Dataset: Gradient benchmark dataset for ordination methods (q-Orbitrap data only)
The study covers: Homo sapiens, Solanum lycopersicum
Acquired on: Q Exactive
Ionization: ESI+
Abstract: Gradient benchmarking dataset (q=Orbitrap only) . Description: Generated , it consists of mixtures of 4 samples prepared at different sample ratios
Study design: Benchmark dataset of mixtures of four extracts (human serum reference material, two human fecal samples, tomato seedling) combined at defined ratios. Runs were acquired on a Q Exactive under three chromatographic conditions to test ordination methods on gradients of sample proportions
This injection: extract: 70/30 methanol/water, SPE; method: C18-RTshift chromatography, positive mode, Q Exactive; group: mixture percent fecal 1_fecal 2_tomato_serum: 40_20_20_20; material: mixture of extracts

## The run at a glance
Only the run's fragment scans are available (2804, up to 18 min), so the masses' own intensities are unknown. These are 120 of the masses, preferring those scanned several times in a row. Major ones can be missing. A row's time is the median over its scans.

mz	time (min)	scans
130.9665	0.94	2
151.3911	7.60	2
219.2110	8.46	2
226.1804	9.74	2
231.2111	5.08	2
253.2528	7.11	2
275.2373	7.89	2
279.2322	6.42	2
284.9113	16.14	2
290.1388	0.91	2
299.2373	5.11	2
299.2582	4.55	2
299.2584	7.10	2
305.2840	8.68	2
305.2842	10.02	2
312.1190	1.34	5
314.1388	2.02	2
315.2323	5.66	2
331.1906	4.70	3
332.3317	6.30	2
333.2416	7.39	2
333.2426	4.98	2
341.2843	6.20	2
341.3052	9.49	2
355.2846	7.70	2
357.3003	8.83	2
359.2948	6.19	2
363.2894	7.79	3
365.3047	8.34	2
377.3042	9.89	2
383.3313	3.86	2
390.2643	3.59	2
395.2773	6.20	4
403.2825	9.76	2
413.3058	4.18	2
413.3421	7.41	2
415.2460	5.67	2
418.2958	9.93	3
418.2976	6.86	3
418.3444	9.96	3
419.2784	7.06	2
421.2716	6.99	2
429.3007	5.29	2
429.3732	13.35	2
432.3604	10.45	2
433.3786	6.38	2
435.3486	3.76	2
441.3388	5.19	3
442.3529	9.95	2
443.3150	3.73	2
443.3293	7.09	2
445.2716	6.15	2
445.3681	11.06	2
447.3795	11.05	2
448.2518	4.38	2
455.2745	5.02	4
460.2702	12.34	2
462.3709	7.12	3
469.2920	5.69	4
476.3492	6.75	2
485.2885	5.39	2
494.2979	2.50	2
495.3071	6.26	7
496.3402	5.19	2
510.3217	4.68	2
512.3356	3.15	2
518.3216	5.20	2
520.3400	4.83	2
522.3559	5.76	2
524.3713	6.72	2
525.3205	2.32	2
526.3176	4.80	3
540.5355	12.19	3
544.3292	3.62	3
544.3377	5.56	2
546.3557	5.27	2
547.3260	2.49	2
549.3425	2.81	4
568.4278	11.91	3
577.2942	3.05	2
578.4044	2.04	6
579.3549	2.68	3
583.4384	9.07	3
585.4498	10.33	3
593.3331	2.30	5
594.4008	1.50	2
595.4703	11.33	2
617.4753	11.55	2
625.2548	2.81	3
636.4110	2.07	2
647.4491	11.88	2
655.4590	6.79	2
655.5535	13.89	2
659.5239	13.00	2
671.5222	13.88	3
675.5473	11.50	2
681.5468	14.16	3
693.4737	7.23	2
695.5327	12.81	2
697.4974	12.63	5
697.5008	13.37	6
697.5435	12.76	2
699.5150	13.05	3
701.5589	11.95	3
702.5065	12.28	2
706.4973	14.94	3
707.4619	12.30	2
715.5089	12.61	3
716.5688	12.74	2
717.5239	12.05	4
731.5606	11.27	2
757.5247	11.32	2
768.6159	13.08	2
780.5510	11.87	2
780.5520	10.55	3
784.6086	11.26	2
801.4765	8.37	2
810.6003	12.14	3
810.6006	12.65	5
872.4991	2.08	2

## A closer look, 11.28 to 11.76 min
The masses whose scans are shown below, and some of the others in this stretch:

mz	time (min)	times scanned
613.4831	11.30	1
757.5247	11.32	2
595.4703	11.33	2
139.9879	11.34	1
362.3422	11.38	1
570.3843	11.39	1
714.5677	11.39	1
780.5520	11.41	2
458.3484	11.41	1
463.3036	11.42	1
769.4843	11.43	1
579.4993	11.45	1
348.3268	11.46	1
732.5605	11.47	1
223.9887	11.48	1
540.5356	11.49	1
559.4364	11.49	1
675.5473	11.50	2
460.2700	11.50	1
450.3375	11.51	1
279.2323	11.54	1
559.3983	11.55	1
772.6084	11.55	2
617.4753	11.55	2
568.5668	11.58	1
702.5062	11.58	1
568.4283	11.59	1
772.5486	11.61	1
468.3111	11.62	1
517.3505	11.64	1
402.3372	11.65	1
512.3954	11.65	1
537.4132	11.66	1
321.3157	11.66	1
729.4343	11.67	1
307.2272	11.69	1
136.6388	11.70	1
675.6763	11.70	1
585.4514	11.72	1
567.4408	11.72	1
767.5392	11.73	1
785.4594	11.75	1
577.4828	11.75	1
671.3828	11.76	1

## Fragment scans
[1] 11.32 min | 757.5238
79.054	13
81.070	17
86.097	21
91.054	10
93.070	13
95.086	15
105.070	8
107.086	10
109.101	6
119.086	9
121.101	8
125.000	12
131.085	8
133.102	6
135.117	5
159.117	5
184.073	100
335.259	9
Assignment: Small ions: 131.085 C10H11+, 119.086 C9H11+, 109.101 C8H13+, 107.086 C8H11+, 105.070 C8H9+, 95.086 C7H11+, 93.070 C7H9+, 91.054 C7H7+, 86.097 C5H12N+, 81.070 C6H9+, 79.054 C6H7+.

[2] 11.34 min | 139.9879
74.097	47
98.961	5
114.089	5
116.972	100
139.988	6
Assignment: Likely inorganic or metal-containing ion. This scan alone may not settle the call.

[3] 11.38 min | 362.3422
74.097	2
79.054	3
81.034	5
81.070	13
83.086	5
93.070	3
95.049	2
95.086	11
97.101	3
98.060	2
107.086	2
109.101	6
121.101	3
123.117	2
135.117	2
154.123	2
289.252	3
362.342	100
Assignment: Ion C24H44NO+, likely [M+H]+ of C24H43NO; structure open.
Annotated peaks:
- 362.342 = C24H44NO+ precursor
- 289.252 = C20H33O+ (loss of C4H11N)
- 154.123 = C9H16NO+
- 109.101 = C8H13+
- 107.086 = C8H11+
- 98.060 = C5H8NO+
- 97.101 = C7H13+
- 95.086 = C7H11+
- 95.049 = C6H7O+
- 93.070 = C7H9+
- 83.086 = C6H11+
- 81.070 = C6H9+
- 81.034 = C5H5O+
- 79.054 = C6H7+
- 74.097 = C4H12N+

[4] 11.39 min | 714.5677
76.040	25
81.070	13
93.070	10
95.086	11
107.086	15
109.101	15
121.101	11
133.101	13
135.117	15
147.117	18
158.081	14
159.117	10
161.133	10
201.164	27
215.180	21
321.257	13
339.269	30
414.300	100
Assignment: Ion C44H76NO6+, likely [M+H]+ of C44H75NO6; structure open. Class: Steroids and steroid derivatives.
Annotated peaks:
- 414.300 = C26H40NO3+
- 339.269 = C24H35O+
- 321.257 = C24H33+
- 215.180 = C16H23+
- 201.164 = C15H21+
- 161.133 = C12H17+
- 159.117 = C12H15+
- 158.081 = C7H12NO3+
- 147.117 = C11H15+
- 109.101 = C8H13+
- 107.086 = C8H11+
- 95.086 = C7H11+
- 93.070 = C7H9+
- 81.070 = C6H9+
- 76.040 = C2H6NO2+
Chance of each structure for C44H75NO6 [M+H]+:
- CCCCCCCCC=CCCCCCCCC(=O)OC1CCC2(C)C(CCC3C2CC(O)C2(C)C(C(C)CCC(=O)NCC(=O)O)CCC32)C1 (in silico) (12%)
- CCCCCCCCC=CCCCCCCCC(=O)OC1CC2CC(O)CCC2(C)C2CCC3(C)C(C(C)CCC(=O)NCC(=O)O)CCC3C12 (in silico) (4%)
- something else (84%)

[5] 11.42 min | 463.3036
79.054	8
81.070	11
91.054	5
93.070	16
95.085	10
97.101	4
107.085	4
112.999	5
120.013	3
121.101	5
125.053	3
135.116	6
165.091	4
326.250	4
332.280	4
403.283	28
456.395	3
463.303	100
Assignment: Ion C25H44NaO6+, likely [M+Na]+ of C25H44O6; structure open.
Annotated peaks:
- 463.303 = C25H44NaO6+ precursor
- 403.283 = C23H40NaO4+ (loss of C2H4O2)
- 165.091 = C10H13O2+
- 107.085 = C8H11+
- 97.101 = C7H13+
- 95.085 = C7H11+
- 93.070 = C7H9+
- 91.054 = C7H7+
- 81.070 = C6H9+
- 79.054 = C6H7+

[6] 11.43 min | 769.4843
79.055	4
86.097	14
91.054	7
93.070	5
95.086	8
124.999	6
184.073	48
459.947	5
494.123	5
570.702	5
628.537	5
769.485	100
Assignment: Small ions: 95.086 C7H11+, 93.070 C7H9+, 91.054 C7H7+, 86.097 C5H12N+, 79.055 C6H7+.

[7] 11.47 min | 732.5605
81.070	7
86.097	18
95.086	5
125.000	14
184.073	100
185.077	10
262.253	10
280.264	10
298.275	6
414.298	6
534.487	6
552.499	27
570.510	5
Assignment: Small ions: 95.086 C7H11+, 86.097 C5H12N+, 81.070 C6H9+.

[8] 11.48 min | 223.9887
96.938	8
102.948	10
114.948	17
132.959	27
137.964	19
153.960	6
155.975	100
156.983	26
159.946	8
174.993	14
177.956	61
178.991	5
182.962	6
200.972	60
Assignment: Likely inorganic or metal-containing ion.

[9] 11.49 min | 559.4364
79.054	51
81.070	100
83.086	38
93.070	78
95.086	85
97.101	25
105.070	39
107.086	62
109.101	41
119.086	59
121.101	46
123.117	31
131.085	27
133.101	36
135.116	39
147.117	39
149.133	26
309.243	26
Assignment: Composition C35H59O5+; not identified further.
Annotated peaks:
- 309.243 = C19H33O3+
- 149.133 = C11H17+
- 147.117 = C11H15+
- 131.085 = C10H11+
- 119.086 = C9H11+
- 109.101 = C8H13+
- 107.086 = C8H11+
- 105.070 = C8H9+
- 97.101 = C7H13+
- 95.086 = C7H11+
- 93.070 = C7H9+
- 83.086 = C6H11+
- 81.070 = C6H9+
- 79.054 = C6H7+

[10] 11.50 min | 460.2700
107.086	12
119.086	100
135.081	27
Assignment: Tentative formulas, best first: C26H38NO6+ 0.89. Assuming C26H38NO6+: peaks explained: 135.081 C9H11O+, 119.086 C9H11+, 107.086 C8H11+.

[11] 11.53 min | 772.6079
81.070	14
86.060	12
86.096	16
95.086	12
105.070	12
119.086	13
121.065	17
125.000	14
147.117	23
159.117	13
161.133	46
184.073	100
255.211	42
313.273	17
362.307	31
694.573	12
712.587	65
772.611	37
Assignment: Mass differences fit C2H4O2 to 712.587. Small ions: 161.133 C12H17+, 159.117 C12H15+, 147.117 C11H15+, 121.065 C8H9O+, 119.086 C9H11+, 105.070 C8H9+, 95.086 C7H11+, 86.096 C5H12N+, 86.060 C4H8NO+, 81.070 C6H9+.

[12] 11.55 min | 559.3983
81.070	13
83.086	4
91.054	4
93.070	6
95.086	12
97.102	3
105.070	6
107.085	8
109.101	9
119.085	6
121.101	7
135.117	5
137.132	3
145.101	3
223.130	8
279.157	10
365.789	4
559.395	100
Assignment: Ion formula probably C32H56NaO6+.
Annotated peaks:
- 559.395 = C32H56NaO6+ precursor
- 279.157 = C14H24NaO4+
- 223.130 = C11H20NaO3+
- 145.101 = C11H13+
- 137.132 = C10H17+
- 119.085 = C9H11+
- 109.101 = C8H13+
- 107.085 = C8H11+
- 105.070 = C8H9+
- 97.102 = C7H13+
- 95.086 = C7H11+
- 93.070 = C7H9+
- 91.054 = C7H7+
- 83.086 = C6H11+
- 81.070 = C6H9+

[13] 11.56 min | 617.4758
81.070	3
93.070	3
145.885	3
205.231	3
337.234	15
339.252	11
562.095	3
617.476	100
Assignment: Ion formula probably C36H66NaO6+.
Annotated peaks:
- 617.476 = C36H66NaO6+ precursor
- 339.252 = C18H36NaO4+
- 337.234 = C18H34NaO4+
- 93.070 = C7H9+
- 81.070 = C6H9+

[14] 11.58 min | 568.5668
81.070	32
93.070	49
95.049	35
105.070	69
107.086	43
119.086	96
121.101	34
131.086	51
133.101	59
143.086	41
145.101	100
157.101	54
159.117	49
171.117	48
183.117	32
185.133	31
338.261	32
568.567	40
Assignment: Ion formula probably C36H74NO3+. This scan alone may not settle the call.
Annotated peaks:
- 568.567 = C36H74NO3+ precursor
- 159.117 = C12H15+
- 145.101 = C11H13+
- 131.086 = C10H11+
- 119.086 = C9H11+
- 107.086 = C8H11+
- 105.070 = C8H9+
- 95.049 = C6H7O+
- 93.070 = C7H9+
- 81.070 = C6H9+

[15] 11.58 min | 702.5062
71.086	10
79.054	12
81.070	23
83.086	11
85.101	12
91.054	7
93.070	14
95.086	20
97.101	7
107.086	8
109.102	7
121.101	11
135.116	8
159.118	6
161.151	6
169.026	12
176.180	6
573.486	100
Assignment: Composition C38H73NO8P+; not identified further. Class: Glycerophospholipids.
Annotated peaks:
- 169.026 = C4H10O5P+
- 159.118 = C12H15+
- 109.102 = C8H13+
- 107.086 = C8H11+
- 97.101 = C7H13+
- 95.086 = C7H11+
- 93.070 = C7H9+
- 91.054 = C7H7+
- 85.101 = C6H13+
- 83.086 = C6H11+
- 81.070 = C6H9+
- 79.054 = C6H7+
- 71.086 = C5H11+

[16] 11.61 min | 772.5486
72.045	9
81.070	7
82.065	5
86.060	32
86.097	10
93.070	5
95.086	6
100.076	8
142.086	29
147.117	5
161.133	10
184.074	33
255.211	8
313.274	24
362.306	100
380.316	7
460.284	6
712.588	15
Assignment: Small ions: 161.133 C12H17+, 147.117 C11H15+, 142.086 C7H12NO2+, 100.076 C5H10NO+, 95.086 C7H11+, 86.097 C5H12N+, 86.060 C4H8NO+, 81.070 C6H9+, 72.045 C3H6NO+.

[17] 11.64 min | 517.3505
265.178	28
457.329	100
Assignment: Ion formula probably C29H50NaO6+.
Annotated peaks:
- 457.329 = C27H46NaO4+ (loss of C2H4O2)
- 265.178 = C14H26NaO3+

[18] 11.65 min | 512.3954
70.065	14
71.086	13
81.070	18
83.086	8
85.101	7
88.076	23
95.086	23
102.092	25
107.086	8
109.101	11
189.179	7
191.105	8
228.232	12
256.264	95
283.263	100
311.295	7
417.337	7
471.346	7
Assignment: Ion formula probably C29H54NO6+.
Annotated peaks:
- 417.337 = C27H45O3+
- 311.295 = C20H39O2+
- 283.263 = C18H35O2+
- 256.264 = C16H34NO+
- 228.232 = C14H30NO+
- 109.101 = C8H13+
- 107.086 = C8H11+
- 95.086 = C7H11+
- 85.101 = C6H13+
- 83.086 = C6H11+
- 81.070 = C6H9+
- 71.086 = C5H11+

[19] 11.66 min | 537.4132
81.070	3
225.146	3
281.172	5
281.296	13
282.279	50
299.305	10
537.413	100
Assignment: Small ions: 81.070 C6H9+.

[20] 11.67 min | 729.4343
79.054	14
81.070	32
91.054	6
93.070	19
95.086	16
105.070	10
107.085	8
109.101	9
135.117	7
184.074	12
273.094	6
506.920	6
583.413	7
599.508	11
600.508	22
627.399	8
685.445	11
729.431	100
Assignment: Mass differences fit CO2 to 685.445. Small ions: 109.101 C8H13+, 107.085 C8H11+, 105.070 C8H9+, 95.086 C7H11+, 93.070 C7H9+, 91.054 C7H7+, 81.070 C6H9+, 79.054 C6H7+. Often a marker: 91.054 (benzyl or tropylium); isomers are possible.

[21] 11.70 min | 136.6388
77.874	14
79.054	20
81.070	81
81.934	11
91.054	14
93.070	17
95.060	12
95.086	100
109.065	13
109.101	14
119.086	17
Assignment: Unknown.

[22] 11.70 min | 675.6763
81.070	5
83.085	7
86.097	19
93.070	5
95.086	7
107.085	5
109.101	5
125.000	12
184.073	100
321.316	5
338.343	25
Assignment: Small ions: 95.086 C7H11+, 86.097 C5H12N+, 83.085 C6H11+.

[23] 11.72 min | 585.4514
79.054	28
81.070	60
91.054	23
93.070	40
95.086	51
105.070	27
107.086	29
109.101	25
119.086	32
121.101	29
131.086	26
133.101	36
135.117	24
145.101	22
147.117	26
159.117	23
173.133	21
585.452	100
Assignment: Ion formula probably C37H61O5+.
Annotated peaks:
- 585.452 = C37H61O5+ precursor
- 173.133 = C13H17+
- 159.117 = C12H15+
- 147.117 = C11H15+
- 145.101 = C11H13+
- 131.086 = C10H11+
- 119.086 = C9H11+
- 109.101 = C8H13+
- 107.086 = C8H11+
- 105.070 = C8H9+
- 95.086 = C7H11+
- 93.070 = C7H9+
- 91.054 = C7H7+
- 81.070 = C6H9+
- 79.054 = C6H7+

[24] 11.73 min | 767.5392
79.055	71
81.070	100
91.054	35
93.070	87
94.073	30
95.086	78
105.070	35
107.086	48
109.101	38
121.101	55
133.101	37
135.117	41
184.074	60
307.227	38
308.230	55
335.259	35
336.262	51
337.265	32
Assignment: Small ions: 109.101 C8H13+, 107.086 C8H11+, 105.070 C8H9+, 95.086 C7H11+, 93.070 C7H9+, 91.054 C7H7+, 81.070 C6H9+, 79.055 C6H7+. Often a marker: 91.054 (benzyl or tropylium); isomers are possible.

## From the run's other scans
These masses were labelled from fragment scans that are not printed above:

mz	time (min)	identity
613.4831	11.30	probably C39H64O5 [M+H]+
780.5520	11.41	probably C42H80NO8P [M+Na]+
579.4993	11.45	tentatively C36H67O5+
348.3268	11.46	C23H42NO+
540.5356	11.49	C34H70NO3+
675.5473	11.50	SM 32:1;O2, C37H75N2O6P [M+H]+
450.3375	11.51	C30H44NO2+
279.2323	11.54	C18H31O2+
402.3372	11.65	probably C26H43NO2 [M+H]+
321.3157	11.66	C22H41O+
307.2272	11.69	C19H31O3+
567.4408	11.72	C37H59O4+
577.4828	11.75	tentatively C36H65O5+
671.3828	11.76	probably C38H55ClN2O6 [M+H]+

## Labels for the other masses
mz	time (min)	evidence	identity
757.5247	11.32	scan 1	no label
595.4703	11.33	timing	probably [M+H-H2O]+ of the molecule that gives 613.4831 (C39H64O5)
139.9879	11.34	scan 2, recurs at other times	probably an inorganic or metal-containing ion (perhaps background, or a peak's tail)
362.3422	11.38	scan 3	probably C24H43NO [M+H]+
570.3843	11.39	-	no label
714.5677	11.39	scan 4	probably C44H75NO6 [M+H]+
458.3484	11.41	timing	probably [M+NH4]+ of the molecule that gives 463.3036 (C25H44O6)
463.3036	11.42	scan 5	probably C25H44O6 [M+Na]+
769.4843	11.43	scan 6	no label
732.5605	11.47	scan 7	no label
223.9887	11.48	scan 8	probably an inorganic or metal-containing ion
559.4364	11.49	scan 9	C35H59O5+
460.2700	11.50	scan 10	no label
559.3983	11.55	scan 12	tentatively C32H56NaO6+
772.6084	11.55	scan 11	no label
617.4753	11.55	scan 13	tentatively C36H66NaO6+
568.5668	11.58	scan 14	tentatively C36H74NO3+
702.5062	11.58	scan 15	C38H73NO8P+
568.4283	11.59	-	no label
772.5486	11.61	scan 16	no label
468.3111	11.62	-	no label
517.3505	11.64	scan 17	tentatively C29H50NaO6+
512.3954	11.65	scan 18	tentatively C29H54NO6+
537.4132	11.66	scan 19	no label
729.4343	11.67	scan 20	no label
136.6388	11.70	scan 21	no label
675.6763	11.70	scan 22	no label
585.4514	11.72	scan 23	tentatively C37H61O5+
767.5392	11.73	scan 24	no label
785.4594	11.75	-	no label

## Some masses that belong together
- At 11.30 min, 2 masses probably come from one molecule, C39H64O5: 613.4831 [M+H]+ and 595.4703 [M+H-H2O]+.
- At 11.42 min, 2 masses probably come from one molecule, C25H44O6: 463.3036 [M+Na]+ and 458.3484 [M+NH4]+.